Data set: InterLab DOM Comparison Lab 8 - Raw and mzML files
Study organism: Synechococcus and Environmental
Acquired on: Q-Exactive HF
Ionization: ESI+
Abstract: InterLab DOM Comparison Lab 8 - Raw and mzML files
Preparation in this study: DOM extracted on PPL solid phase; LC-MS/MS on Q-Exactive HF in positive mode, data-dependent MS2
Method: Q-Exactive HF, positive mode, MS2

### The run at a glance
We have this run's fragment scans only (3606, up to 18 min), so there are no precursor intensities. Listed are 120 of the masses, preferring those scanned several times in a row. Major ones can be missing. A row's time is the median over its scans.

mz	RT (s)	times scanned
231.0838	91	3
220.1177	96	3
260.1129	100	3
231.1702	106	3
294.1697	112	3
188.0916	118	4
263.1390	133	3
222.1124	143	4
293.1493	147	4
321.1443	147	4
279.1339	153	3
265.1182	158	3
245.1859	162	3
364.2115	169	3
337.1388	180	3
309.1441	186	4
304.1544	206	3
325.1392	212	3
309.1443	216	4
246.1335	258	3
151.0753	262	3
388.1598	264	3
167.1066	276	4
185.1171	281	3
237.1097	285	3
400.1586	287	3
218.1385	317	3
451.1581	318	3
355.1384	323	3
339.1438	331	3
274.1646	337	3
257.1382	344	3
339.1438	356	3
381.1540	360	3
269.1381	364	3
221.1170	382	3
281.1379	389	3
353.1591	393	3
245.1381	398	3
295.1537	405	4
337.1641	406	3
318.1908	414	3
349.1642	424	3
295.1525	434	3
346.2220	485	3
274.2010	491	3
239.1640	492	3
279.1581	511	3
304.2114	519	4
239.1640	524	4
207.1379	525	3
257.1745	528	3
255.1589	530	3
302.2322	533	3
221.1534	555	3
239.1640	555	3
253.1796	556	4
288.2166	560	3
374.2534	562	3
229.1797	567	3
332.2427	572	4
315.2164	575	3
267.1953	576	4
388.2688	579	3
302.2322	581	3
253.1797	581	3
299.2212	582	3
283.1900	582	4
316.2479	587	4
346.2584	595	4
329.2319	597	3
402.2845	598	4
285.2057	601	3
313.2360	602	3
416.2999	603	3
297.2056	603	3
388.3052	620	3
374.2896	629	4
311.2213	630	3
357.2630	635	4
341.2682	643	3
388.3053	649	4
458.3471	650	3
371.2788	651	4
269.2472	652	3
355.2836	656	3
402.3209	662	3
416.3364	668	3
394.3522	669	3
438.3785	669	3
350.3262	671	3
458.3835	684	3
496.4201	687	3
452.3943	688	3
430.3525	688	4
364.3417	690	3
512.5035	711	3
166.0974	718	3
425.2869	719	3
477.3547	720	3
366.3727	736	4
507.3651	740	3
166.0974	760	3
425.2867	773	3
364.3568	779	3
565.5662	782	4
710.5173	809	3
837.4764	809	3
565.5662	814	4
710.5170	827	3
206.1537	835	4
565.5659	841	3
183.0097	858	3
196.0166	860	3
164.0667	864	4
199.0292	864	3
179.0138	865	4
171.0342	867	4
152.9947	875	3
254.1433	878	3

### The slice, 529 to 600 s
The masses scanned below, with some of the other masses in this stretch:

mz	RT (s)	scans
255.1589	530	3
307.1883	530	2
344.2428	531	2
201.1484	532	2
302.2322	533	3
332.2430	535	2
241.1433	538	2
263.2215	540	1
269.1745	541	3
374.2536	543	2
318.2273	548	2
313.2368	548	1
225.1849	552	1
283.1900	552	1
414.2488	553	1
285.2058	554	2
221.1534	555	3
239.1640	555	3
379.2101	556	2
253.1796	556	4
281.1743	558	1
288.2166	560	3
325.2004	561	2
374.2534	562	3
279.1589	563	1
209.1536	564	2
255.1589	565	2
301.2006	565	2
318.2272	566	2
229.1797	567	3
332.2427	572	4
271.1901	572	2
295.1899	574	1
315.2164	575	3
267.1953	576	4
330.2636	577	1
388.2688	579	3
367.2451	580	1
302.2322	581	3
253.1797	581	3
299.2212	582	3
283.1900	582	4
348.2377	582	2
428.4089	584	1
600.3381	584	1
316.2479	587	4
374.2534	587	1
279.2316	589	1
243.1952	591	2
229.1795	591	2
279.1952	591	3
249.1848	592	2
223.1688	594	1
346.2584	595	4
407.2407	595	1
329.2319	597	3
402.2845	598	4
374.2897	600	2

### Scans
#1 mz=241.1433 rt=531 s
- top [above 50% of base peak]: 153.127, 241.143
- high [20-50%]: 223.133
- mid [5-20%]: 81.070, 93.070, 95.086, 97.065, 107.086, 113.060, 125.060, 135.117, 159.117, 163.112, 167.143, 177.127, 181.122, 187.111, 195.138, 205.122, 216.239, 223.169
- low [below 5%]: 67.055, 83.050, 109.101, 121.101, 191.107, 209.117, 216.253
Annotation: Ion formula C13H21O4+; adduct and structure open. (p = 0.99).
Fragment ions:
  241.143: C13H21O4+ precursor
  223.133: C13H19O3+ (H2O lost)
  209.117: C12H17O3+ (CH4O lost)
  205.122: C13H17O2+ (2 H2O lost)
  195.138: C12H19O2+ (CH2O2 lost)
  187.111: C13H15O+ (3 H2O lost)
  181.122: C11H17O2+ (C2H4O2 lost)
  177.127: C12H17O+ (CH2O2 + H2O lost)
  167.143: C11H19O+ (C2H2O3 lost)
  163.112: C11H15O+ (C2H6O3 lost)
  159.117: C12H15+
  153.127: C10H17O+ (C3H4O3 lost)
  135.117: C10H15+ (C3H6O4 lost)
  125.060: C7H9O2+ (C6H12O2 lost)
  113.060: C6H9O2+ (C7H12O2 lost)
  109.101: C8H13+ (C5H8O4 lost)
  107.086: C8H11+ (C5H10O4 lost)
  97.065: C6H9O+ (C7H12O3 lost)
  95.086: C7H11+ (C6H10O4 lost)
  93.070: C7H9+ (C6H12O4 lost)
  83.050: C5H7O+ (C8H14O3 lost)
  81.070: C6H9+ (C7H12O4 lost)

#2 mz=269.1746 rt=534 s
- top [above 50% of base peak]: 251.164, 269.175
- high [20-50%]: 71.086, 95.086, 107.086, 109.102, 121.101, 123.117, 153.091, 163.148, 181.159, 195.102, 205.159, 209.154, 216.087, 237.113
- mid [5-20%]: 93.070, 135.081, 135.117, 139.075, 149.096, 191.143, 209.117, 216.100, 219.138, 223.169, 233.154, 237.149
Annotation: Ion formula C15H25O4+; adduct and structure open. (p = 1.00).
Fragment ions:
  269.175: C15H25O4+ precursor
  251.164: C15H23O3+ (H2O lost)
  237.149: C14H21O3+ (CH4O lost)
  233.154: C15H21O2+ (2 H2O lost)
  223.169: C14H23O2+ (CH2O2 lost)
  219.138: C14H19O2+
  209.154: C13H21O2+ (C2H4O2 lost)
  209.117: C12H17O3+ (C3H8O lost)
  205.159: C14H21O+ (CH2O2 + H2O lost)
  195.102: C11H15O3+ (C4H10O lost)
  191.143: C13H19O+ (C2H6O3 lost)
  181.159: C12H21O+ (C3H4O3 lost)
  163.148: C12H19+ (C3H6O4 lost)
  153.091: C9H13O2+ (C6H12O2 lost)
  149.096: C10H13O+ (C5H12O3 lost)
  139.075: C8H11O2+ (C7H14O2 lost)
  135.117: C10H15+ (C5H10O4 lost)
  135.081: C9H11O+ (C6H14O3 lost)
  123.117: C9H15+ (C6H10O4 lost)
  121.101: C9H13+ (C6H12O4 lost)
  109.102: C8H13+ (C7H12O4 lost)
  107.086: C8H11+ (C7H14O4 lost)
  95.086: C7H11+ (C8H14O4 lost)
  93.070: C7H9+ (C8H16O4 lost)
  71.086: C5H11+ (C10H14O4 lost)

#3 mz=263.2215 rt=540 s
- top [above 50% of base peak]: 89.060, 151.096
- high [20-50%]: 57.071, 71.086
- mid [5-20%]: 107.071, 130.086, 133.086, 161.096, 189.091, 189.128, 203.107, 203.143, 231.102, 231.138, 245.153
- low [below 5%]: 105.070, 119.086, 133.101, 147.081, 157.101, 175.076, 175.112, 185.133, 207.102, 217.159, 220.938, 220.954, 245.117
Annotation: [M+H]+ of C14H30O4; a weak lead is 2-[2-(2-octoxyethoxy)ethoxy]ethanol, CCCCCCCCOCCOCCOCCO or something close to it. (p = 0.51). Likely class: Organooxygen compounds.
Fragment ions:
  151.096: C6H15O4+ (C8H16 lost)
  133.101: C10H13+
  107.071: C4H11O3+ (C10H20O lost)
  71.086: C5H11+ (C9H20O4 lost)
  57.071: C4H9+
Possible structures for C14H30O4 [M+H]+ (probability):
  2-[2-(2-octoxyethoxy)ethoxy]ethanol, CCCCCCCCOCCOCCOCCO (37%)
  none of these (63%)

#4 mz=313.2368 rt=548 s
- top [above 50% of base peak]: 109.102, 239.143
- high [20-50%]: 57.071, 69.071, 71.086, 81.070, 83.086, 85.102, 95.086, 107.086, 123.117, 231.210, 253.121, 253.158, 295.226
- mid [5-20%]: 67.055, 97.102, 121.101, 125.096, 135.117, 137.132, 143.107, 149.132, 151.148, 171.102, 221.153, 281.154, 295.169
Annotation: Likely formula C18H32O4 ([M+H]+, ion C18H33O4+). (p = 0.83).
Fragment ions:
  295.226: C18H31O3+ (H2O lost)
  231.210: C17H27+
  171.102: C9H15O3+ (C9H18O lost)
  151.148: C11H19+ (C7H14O4 lost)
  149.132: C11H17+ (C7H16O4 lost)
  143.107: C8H15O2+ (C10H18O2 lost)
  137.132: C10H17+ (C8H16O4 lost)
  135.117: C10H15+ (C8H18O4 lost)
  125.096: C8H13O+ (C10H20O3 lost)
  123.117: C9H15+ (C9H18O4 lost)
  121.101: C9H13+ (C9H20O4 lost)
  109.102: C8H13+
  107.086: C8H11+
  97.102: C7H13+
  95.086: C7H11+
  85.102: C6H13+
  83.086: C6H11+
  81.070: C6H9+
  71.086: C5H11+
  69.071: C5H9+
  67.055: C5H7+
  57.071: C4H9+

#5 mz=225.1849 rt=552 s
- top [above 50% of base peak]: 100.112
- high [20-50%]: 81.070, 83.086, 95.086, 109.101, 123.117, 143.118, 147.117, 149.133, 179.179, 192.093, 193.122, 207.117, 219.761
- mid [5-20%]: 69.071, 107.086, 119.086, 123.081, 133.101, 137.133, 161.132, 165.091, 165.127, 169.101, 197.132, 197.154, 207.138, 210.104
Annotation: Ion formula C14H25O2+; adduct and structure open. (p = 0.96).
Fragment ions:
  197.154: C12H21O2+ (C2H4 lost)
  179.179: C13H23+ (CH2O2 lost)
  165.127: C11H17O+ (C3H8O lost)
  161.132: C12H17+
  149.133: C11H17+ (C3H8O2 lost)
  147.117: C11H15+
  137.133: C10H17+ (C4H8O2 lost)
  123.117: C9H15+ (C5H10O2 lost)
  123.081: C8H11O+ (C6H14O lost)
  119.086: C9H11+
  109.101: C8H13+ (C6H12O2 lost)
  107.086: C8H11+ (C6H14O2 lost)
  95.086: C7H11+ (C7H14O2 lost)
  83.086: C6H11+ (C8H14O2 lost)
  81.070: C6H9+ (C8H16O2 lost)
  69.071: C5H9+ (C9H16O2 lost)

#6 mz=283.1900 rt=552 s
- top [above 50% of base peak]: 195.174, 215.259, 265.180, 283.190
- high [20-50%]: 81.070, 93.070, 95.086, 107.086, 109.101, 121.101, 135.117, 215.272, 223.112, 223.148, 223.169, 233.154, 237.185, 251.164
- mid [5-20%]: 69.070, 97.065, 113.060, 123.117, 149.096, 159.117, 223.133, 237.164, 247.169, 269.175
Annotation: Ion formula C16H27O4+; adduct and structure open. (p = 0.99).
Fragment ions:
  283.190: C16H27O4+ precursor
  269.175: C15H25O4+ (CH2 lost)
  265.180: C16H25O3+ (H2O lost)
  251.164: C15H23O3+ (CH4O lost)
  247.169: C16H23O2+ (2 H2O lost)
  237.185: C15H25O2+ (CH2O2 lost)
  233.154: C15H21O2+
  223.169: C14H23O2+ (C2H4O2 lost)
  223.133: C13H19O3+ (C3H8O lost)
  195.174: C13H23O+ (C3H4O3 lost)
  149.096: C10H13O+ (C6H14O3 lost)
  135.117: C10H15+ (C6H12O4 lost)
  123.117: C9H15+ (C7H12O4 lost)
  121.101: C9H13+ (C7H14O4 lost)
  113.060: C6H9O2+ (C10H18O2 lost)
  109.101: C8H13+ (C8H14O4 lost)
  107.086: C8H11+ (C8H16O4 lost)
  97.065: C6H9O+ (C10H18O3 lost)
  95.086: C7H11+ (C9H16O4 lost)
  93.070: C7H9+ (C9H18O4 lost)
  81.070: C6H9+
  69.070: C5H9+

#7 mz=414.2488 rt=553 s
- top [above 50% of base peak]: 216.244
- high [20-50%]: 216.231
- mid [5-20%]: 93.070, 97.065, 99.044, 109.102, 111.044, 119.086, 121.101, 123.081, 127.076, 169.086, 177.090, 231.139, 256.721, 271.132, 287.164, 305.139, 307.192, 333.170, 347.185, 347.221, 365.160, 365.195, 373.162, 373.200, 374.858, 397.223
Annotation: Mass differences fit NH3 to 397.223. Low-mass fragments fit 127.076 C7H11O2+, 123.081 C8H11O+, 121.101 C9H13+, 119.086 C9H11+, 111.044 C6H7O2+, 109.102 C8H13+, 99.044 C5H7O2+, 97.065 C6H9O+, 93.070 C7H9+. No formula scored well. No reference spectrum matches.

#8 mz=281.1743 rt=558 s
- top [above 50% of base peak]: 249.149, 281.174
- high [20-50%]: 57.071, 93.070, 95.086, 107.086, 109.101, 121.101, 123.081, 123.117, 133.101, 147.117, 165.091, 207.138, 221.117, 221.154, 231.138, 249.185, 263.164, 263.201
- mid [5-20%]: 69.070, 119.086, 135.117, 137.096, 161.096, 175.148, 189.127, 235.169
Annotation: Likely formula C16H24O4 ([M+H]+, ion C16H25O4+). (p = 0.82). Likely class: Prenol lipids.
Fragment ions:
  281.174: C16H25O4+ precursor
  263.164: C16H23O3+ (H2O lost)
  249.149: C15H21O3+ (CH4O lost)
  235.169: C15H23O2+ (CH2O2 lost)
  231.138: C15H19O2+
  221.154: C14H21O2+ (C2H4O2 lost)
  221.117: C13H17O3+ (C3H8O lost)
  207.138: C13H19O2+ (C3H6O2 lost)
  189.127: C13H17O+ (C3H8O3 lost)
  175.148: C13H19+ (C3H6O4 lost)
  165.091: C10H13O2+ (C6H12O2 lost)
  161.096: C11H13O+ (C5H12O3 lost)
  147.117: C11H15+ (C5H10O4 lost)
  137.096: C9H13O+ (C7H12O3 lost)
  135.117: C10H15+ (C6H10O4 lost)
  133.101: C10H13+ (C6H12O4 lost)
  123.117: C9H15+ (C7H10O4 lost)
  123.081: C8H11O+ (C8H14O3 lost)
  121.101: C9H13+ (C7H12O4 lost)
  119.086: C9H11+ (C7H14O4 lost)
  109.101: C8H13+ (C8H12O4 lost)
  107.086: C8H11+ (C8H14O4 lost)
  95.086: C7H11+ (C9H14O4 lost)
  93.070: C7H9+ (C9H16O4 lost)
  69.070: C5H9+
  57.071: C4H9+

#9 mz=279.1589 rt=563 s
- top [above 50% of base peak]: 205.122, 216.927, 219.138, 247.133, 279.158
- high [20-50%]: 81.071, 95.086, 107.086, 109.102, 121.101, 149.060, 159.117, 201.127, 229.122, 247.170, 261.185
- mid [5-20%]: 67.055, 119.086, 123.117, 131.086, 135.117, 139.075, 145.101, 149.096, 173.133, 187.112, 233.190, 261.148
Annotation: Likely formula C16H22O4 ([M+H]+, ion C16H23O4+). (p = 0.83).
Fragment ions:
  279.158: C16H23O4+ precursor
  261.148: C16H21O3+ (H2O lost)
  247.133: C15H19O3+ (CH4O lost)
  229.122: C15H17O2+
  219.138: C14H19O2+ (C2H4O2 lost)
  205.122: C13H17O2+ (C3H6O2 lost)
  201.127: C14H17O+ (C2H6O3 lost)
  187.112: C13H15O+ (C3H8O3 lost)
  173.133: C13H17+ (C3H6O4 lost)
  159.117: C12H15+ (C4H8O4 lost)
  149.096: C10H13O+ (C6H10O3 lost)
  149.060: C9H9O2+ (C7H14O2 lost)
  145.101: C11H13+ (C5H10O4 lost)
  139.075: C8H11O2+ (C8H12O2 lost)
  135.117: C10H15+ (C6H8O4 lost)
  131.086: C10H11+ (C6H12O4 lost)
  123.117: C9H15+ (C7H8O4 lost)
  121.101: C9H13+ (C7H10O4 lost)
  119.086: C9H11+ (C7H12O4 lost)
  109.102: C8H13+ (C8H10O4 lost)
  107.086: C8H11+ (C8H12O4 lost)
  95.086: C7H11+ (C9H12O4 lost)
  81.071: C6H9+ (C10H14O4 lost)
  67.055: C5H7+
Possible structures for C16H22O4 [M+H]+ (probability):
  COC12CC(C)=CCCC(C)C(=O)CC1=C(C)C(=O)O2 (19%)
  Alpiniaterpene A, C=C1CCC(C(C)C(=O)O)C2C=C(C(=O)OC)CCC12 (10%)
  none of these (71%)

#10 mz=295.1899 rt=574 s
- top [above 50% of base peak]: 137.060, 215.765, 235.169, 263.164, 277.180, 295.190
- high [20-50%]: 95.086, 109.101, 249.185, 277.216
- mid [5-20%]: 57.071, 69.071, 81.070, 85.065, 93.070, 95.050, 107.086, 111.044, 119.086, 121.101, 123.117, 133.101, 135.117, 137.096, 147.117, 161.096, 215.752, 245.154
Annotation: Likely formula C17H26O4 ([M+H]+, ion C17H27O4+). (p = 0.85).
Fragment ions:
  295.190: C17H27O4+ precursor
  277.180: C17H25O3+ (H2O lost)
  263.164: C16H23O3+ (CH4O lost)
  249.185: C16H25O2+ (CH2O2 lost)
  245.154: C16H21O2+
  235.169: C15H23O2+ (C2H4O2 lost)
  161.096: C11H13O+ (C6H14O3 lost)
  147.117: C11H15+ (C6H12O4 lost)
  137.096: C9H13O+ (C8H14O3 lost)
  137.060: C8H9O2+ (C9H18O2 lost)
  135.117: C10H15+ (C7H12O4 lost)
  133.101: C10H13+ (C7H14O4 lost)
  123.117: C9H15+ (C8H12O4 lost)
  121.101: C9H13+ (C8H14O4 lost)
  119.086: C9H11+ (C8H16O4 lost)
  111.044: C6H7O2+ (C11H20O2 lost)
  109.101: C8H13+ (C9H14O4 lost)
  107.086: C8H11+ (C9H16O4 lost)
  95.086: C7H11+
  95.050: C6H7O+
  93.070: C7H9+
  85.065: C5H9O+
  81.070: C6H9+
  69.071: C5H9+
  57.071: C4H9+

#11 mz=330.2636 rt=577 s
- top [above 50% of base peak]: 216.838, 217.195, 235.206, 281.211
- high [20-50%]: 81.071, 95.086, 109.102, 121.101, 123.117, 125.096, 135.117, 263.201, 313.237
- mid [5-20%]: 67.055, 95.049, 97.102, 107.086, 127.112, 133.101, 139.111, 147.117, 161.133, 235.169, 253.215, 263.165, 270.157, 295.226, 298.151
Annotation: Ion formula C18H36NO4+; adduct and structure open. (p = 1.00).
Fragment ions:
  281.211: C17H29O3+
  263.201: C17H27O2+
  235.206: C16H27O+
  235.169: C15H23O2+
  217.195: C16H25+
  161.133: C12H17+
  147.117: C11H15+
  139.111: C9H15O+ (C9H21NO3 lost)
  135.117: C10H15+
  133.101: C10H13+
  127.112: C8H15O+
  125.096: C8H13O+
  123.117: C9H15+
  121.101: C9H13+
  109.102: C8H13+
  107.086: C8H11+
  97.102: C7H13+
  95.086: C7H11+
  95.049: C6H7O+
  81.071: C6H9+
  67.055: C5H7+

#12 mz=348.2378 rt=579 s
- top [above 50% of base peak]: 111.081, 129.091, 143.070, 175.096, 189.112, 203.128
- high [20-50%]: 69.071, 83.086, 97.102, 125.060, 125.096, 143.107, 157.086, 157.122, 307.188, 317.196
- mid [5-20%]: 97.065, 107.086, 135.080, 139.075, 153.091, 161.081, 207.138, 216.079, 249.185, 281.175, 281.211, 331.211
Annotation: Likely formula C17H30O6 ([M+NH4]+, ion C17H34NO6+). (p = 0.74).
Fragment ions:
  331.211: C17H31O6+ (NH3 lost)
  317.196: C16H29O6+ (CH5N lost)
  281.175: C16H25O4+
  249.185: C16H25O2+
  203.128: C10H19O4+ (C7H15NO2 lost)
  189.112: C9H17O4+ (C8H17NO2 lost)
  175.096: C8H15O4+ (C9H19NO2 lost)
  161.081: C7H13O4+ (C10H21NO2 lost)
  157.122: C9H17O2+ (C8H17NO4 lost)
  157.086: C8H13O3+ (C9H21NO3 lost)
  153.091: C9H13O2+
  143.107: C8H15O2+
  143.070: C7H11O3+
  139.075: C8H11O2+
  135.080: C9H11O+
  129.091: C7H13O2+
  125.096: C8H13O+
  125.060: C7H9O2+
  111.081: C7H11O+
  107.086: C8H11+
  97.102: C7H13+
  97.065: C6H9O+
  83.086: C6H11+
  69.071: C5H9+

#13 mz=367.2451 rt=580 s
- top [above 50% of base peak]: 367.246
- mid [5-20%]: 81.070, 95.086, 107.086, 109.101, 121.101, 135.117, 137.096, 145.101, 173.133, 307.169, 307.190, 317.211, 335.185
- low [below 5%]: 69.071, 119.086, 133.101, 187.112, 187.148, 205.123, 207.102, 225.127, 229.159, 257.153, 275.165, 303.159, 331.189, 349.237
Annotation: Likely formula C19H36O5 ([M+Na]+, ion C19H36NaO5+). This ion alone may not settle the call. (p = 0.90).
Fragment ions:
  367.246: C19H36NaO5+ precursor
  229.159: C16H21O+
  187.148: C14H19+
  187.112: C13H15O+
  173.133: C13H17+
  145.101: C11H13+
  137.096: C9H13O+
  135.117: C10H15+
  133.101: C10H13+
  121.101: C9H13+
  119.086: C9H11+
  109.101: C8H13+
  107.086: C8H11+
  95.086: C7H11+
  81.070: C6H9+
  69.071: C5H9+

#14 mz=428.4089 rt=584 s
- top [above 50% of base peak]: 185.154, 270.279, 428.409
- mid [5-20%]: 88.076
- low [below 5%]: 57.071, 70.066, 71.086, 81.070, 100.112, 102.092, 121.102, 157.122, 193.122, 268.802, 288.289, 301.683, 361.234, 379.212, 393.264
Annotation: Best ion formula, uncertain: C26H54NO3+. (p = 0.59).
Fragment ions:
  428.409: C26H54NO3+ precursor
  288.289: C17H38NO2+ (C9H16O lost)
  270.279: C17H36NO+ (C9H18O2 lost)
  185.154: C11H21O2+
  157.122: C9H17O2+
  102.092: C5H12NO+
  88.076: C4H10NO+
  57.071: C4H9+

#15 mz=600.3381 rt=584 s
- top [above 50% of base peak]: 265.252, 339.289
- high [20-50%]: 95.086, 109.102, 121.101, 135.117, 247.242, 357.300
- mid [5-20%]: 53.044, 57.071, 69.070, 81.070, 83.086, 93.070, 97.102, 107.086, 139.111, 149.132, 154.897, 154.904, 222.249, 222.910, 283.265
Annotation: Tentatively the lipid SQMG 18:1 (C27H50O11S, [M+NH4]+). (p = 0.56).
Fragment ions:
  357.300: C21H41O4+
  265.252: C18H33O+
  247.242: C18H31+
  149.132: C11H17+
  139.111: C9H15O+
  135.117: C10H15+
  121.101: C9H13+
  109.102: C8H13+
  107.086: C8H11+
  97.102: C7H13+
  95.086: C7H11+
  93.070: C7H9+
  83.086: C6H11+
  81.070: C6H9+
  69.070: C5H9+
  57.071: C4H9+

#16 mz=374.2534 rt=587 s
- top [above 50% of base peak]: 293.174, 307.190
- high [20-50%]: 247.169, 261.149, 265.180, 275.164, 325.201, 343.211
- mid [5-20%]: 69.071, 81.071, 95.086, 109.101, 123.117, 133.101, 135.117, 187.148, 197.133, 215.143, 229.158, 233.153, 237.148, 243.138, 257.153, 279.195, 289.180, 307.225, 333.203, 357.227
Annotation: Likely formula C19H32O6 ([M+NH4]+, ion C19H36NO6+). (p = 0.98).
Fragment ions:
  357.227: C19H33O6+ (NH3 lost)
  343.211: C18H31O6+ (CH5N lost)
  325.201: C18H29O5+
  293.174: C17H25O4+
  289.180: C18H25O3+
  279.195: C17H27O3+
  275.164: C17H23O3+
  265.180: C16H25O3+
  261.149: C16H21O3+
  257.153: C17H21O2+
  247.169: C16H23O2+
  243.138: C16H19O2+
  229.158: C16H21O+
  197.133: C15H17+
  187.148: C14H19+
  135.117: C10H15+
  133.101: C10H13+
  123.117: C9H15+
  109.101: C8H13+
  95.086: C7H11+
  81.071: C6H9+
  69.071: C5H9+

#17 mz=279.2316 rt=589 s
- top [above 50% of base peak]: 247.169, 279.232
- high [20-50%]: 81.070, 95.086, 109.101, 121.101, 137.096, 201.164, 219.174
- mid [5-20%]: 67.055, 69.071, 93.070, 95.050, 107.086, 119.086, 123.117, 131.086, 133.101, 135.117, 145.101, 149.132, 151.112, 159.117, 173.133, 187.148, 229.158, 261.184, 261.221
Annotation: Ion formula C18H31O2+; adduct and structure open. (p = 1.00).
Fragment ions:
  279.232: C18H31O2+ precursor
  261.221: C18H29O+ (H2O lost)
  219.174: C15H23O+ (C3H8O lost)
  201.164: C15H21+
  151.112: C10H15O+ (C8H16O lost)
  149.132: C11H17+ (C7H14O2 lost)
  145.101: C11H13+
  137.096: C9H13O+ (C9H18O lost)
  135.117: C10H15+ (C8H16O2 lost)
  133.101: C10H13+ (C8H18O2 lost)
  131.086: C10H11+
  123.117: C9H15+ (C9H16O2 lost)
  121.101: C9H13+ (C9H18O2 lost)
  119.086: C9H11+ (C9H20O2 lost)
  109.101: C8H13+ (C10H18O2 lost)
  107.086: C8H11+ (C10H20O2 lost)
  95.086: C7H11+ (C11H20O2 lost)
  95.050: C6H7O+ (C12H24O lost)
  93.070: C7H9+ (C11H22O2 lost)
  81.070: C6H9+ (C12H22O2 lost)
  69.071: C5H9+
  67.055: C5H7+

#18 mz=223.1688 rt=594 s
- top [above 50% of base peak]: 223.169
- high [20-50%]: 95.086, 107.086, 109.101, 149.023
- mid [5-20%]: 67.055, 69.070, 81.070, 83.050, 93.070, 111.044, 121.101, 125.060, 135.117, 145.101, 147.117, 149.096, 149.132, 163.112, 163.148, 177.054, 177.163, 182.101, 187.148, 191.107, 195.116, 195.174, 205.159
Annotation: Ion formula C14H23O2+; adduct and structure open. (p = 1.00).
Fragment ions:
  223.169: C14H23O2+ precursor
  205.159: C14H21O+ (H2O lost)
  195.174: C13H23O+ (CO lost)
  187.148: C14H19+ (2 H2O lost)
  177.163: C13H21+ (CH2O2 lost)
  163.148: C12H19+ (C2H4O2 lost)
  163.112: C11H15O+ (C3H8O lost)
  149.132: C11H17+ (C3H6O2 lost)
  149.096: C10H13O+ (C4H10O lost)
  147.117: C11H15+ (C3H8O2 lost)
  145.101: C11H13+
  135.117: C10H15+ (C4H8O2 lost)
  125.060: C7H9O2+ (C7H14 lost)
  121.101: C9H13+ (C5H10O2 lost)
  111.044: C6H7O2+ (C8H16 lost)
  109.101: C8H13+ (C6H10O2 lost)
  107.086: C8H11+ (C6H12O2 lost)
  95.086: C7H11+ (C7H12O2 lost)
  93.070: C7H9+ (C7H14O2 lost)
  83.050: C5H7O+ (C9H16O lost)
  81.070: C6H9+ (C8H14O2 lost)
  69.070: C5H9+ (C9H14O2 lost)
  67.055: C5H7+ (C9H16O2 lost)

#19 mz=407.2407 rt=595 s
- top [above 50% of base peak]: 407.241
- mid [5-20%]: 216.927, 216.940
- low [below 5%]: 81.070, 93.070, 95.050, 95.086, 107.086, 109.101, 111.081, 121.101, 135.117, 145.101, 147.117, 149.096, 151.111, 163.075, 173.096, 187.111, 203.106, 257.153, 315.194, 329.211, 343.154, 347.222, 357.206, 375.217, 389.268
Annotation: Mass differences fit C2H4O2 to 347.222. Low-mass fragments fit 149.096 C10H13O+, 147.117 C11H15+, 135.117 C10H15+, 121.101 C9H13+, 111.081 C7H11O+, 109.101 C8H13+, 107.086 C8H11+, 95.086 C7H11+, 95.050 C6H7O+, 93.070 C7H9+, 81.070 C6H9+. No formula scored well. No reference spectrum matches.

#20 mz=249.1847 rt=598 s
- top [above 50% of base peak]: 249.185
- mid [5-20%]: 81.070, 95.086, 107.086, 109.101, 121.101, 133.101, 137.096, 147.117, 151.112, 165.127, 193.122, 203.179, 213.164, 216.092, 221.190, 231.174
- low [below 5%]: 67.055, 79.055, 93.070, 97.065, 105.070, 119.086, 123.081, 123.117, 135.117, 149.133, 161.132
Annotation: Ion formula C16H25O2+; adduct and structure open. (p = 1.00).
Fragment ions:
  249.185: C16H25O2+ precursor
  231.174: C16H23O+ (H2O lost)
  221.190: C15H25O+ (CO lost)
  213.164: C16H21+ (2 H2O lost)
  203.179: C15H23+ (CH2O2 lost)
  193.122: C12H17O2+ (C4H8 lost)
  165.127: C11H17O+ (C5H8O lost)
  161.132: C12H17+ (C4H8O2 lost)
  151.112: C10H15O+ (C6H10O lost)
  149.133: C11H17+ (C5H8O2 lost)
  147.117: C11H15+ (C5H10O2 lost)
  137.096: C9H13O+ (C7H12O lost)
  135.117: C10H15+ (C6H10O2 lost)
  133.101: C10H13+ (C6H12O2 lost)
  123.117: C9H15+ (C7H10O2 lost)
  123.081: C8H11O+ (C8H14O lost)
  121.101: C9H13+ (C7H12O2 lost)
  119.086: C9H11+ (C7H14O2 lost)
  109.101: C8H13+ (C8H12O2 lost)
  107.086: C8H11+ (C8H14O2 lost)
  105.070: C8H9+ (C8H16O2 lost)
  97.065: C6H9O+ (C10H16O lost)
  95.086: C7H11+ (C9H14O2 lost)
  93.070: C7H9+ (C9H16O2 lost)
  81.070: C6H9+ (C10H16O2 lost)
  79.055: C6H7+ (C10H18O2 lost)
  67.055: C5H7+ (C11H18O2 lost)

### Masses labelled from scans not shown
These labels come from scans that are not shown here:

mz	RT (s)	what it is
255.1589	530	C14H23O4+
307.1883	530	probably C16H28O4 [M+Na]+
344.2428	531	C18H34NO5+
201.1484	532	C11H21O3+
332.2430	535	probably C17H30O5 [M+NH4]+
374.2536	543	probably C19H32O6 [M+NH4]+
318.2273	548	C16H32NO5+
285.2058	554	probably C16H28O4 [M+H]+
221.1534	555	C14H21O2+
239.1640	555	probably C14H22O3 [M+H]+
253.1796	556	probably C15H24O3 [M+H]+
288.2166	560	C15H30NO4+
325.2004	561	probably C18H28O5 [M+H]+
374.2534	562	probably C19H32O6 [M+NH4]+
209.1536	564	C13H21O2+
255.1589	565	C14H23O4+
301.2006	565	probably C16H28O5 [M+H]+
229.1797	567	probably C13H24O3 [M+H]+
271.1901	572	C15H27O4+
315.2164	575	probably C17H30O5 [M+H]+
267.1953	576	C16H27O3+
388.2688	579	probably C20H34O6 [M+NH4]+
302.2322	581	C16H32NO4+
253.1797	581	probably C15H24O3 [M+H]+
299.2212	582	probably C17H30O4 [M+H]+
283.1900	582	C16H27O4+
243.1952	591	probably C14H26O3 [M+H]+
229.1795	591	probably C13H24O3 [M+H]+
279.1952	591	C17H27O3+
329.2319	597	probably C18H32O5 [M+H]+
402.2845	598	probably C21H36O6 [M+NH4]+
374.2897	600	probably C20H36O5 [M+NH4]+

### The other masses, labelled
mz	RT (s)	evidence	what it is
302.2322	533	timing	probably [M+NH4]+ of the molecule that gives 307.1883 (C16H28O4)
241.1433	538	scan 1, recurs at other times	C13H21O4+ (perhaps background, or a peak's tail)
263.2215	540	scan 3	tentatively 2-[2-(2-octoxyethoxy)ethoxy]ethanol or an isomer, C14H30O4 [M+H]+, usually a lab contaminant
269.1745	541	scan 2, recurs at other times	C15H25O4+ (perhaps background, or a peak's tail)
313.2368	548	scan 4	probably C18H32O4 [M+H]+
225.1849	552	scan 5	C14H25O2+
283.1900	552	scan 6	C16H27O4+
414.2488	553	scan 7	no label
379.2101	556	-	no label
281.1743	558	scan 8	probably C16H24O4 [M+H]+
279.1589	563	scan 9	probably C16H22O4 [M+H]+
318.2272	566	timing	probably [M+NH4]+ of the molecule that gives 301.2006 (C16H28O5)
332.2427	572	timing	probably [M+NH4]+ of the molecule that gives 315.2164 (C17H30O5)
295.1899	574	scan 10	probably C17H26O4 [M+H]+
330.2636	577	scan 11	C18H36NO4+
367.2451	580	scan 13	probably C19H36O5 [M+Na]+
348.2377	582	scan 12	probably C17H30O6 [M+NH4]+
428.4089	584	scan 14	tentatively C26H54NO3+
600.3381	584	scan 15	tentatively SQMG 18:1, C27H50O11S [M+NH4]+
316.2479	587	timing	probably [M+NH4]+ of the molecule that gives 299.2212 (C17H30O4)
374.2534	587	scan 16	probably C19H32O6 [M+NH4]+
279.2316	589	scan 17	C18H31O2+
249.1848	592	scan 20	C16H25O2+, in a PEG-type series, so probably a contaminant
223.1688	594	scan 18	C14H23O2+
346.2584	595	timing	probably [M+NH4]+ of the molecule that gives 329.2319 (C18H32O5)
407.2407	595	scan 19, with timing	probably [M+Na]+ of the molecule that gives 402.2845 (C21H36O6)

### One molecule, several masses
- At 530 s, 2 masses probably come from one molecule, C16H28O4: 307.1883 [M+Na]+ and 302.2322 [M+NH4]+.
- At 565 s, 2 masses probably come from one molecule, C16H28O5: 301.2006 [M+H]+ and 318.2272 [M+NH4]+.
- At 575 s, 2 masses probably come from one molecule, C17H30O5: 315.2164 [M+H]+ and 332.2427 [M+NH4]+.
- At 582 s, 2 masses probably come from one molecule, C17H30O4: 299.2212 [M+H]+ and 316.2479 [M+NH4]+.
- At 597 s, 2 masses probably come from one molecule, C18H32O5: 329.2319 [M+H]+ and 346.2584 [M+NH4]+.
- At 598 s, 2 masses probably come from one molecule, C21H36O6: 402.2845 [M+NH4]+ and 407.2407 [M+Na]+.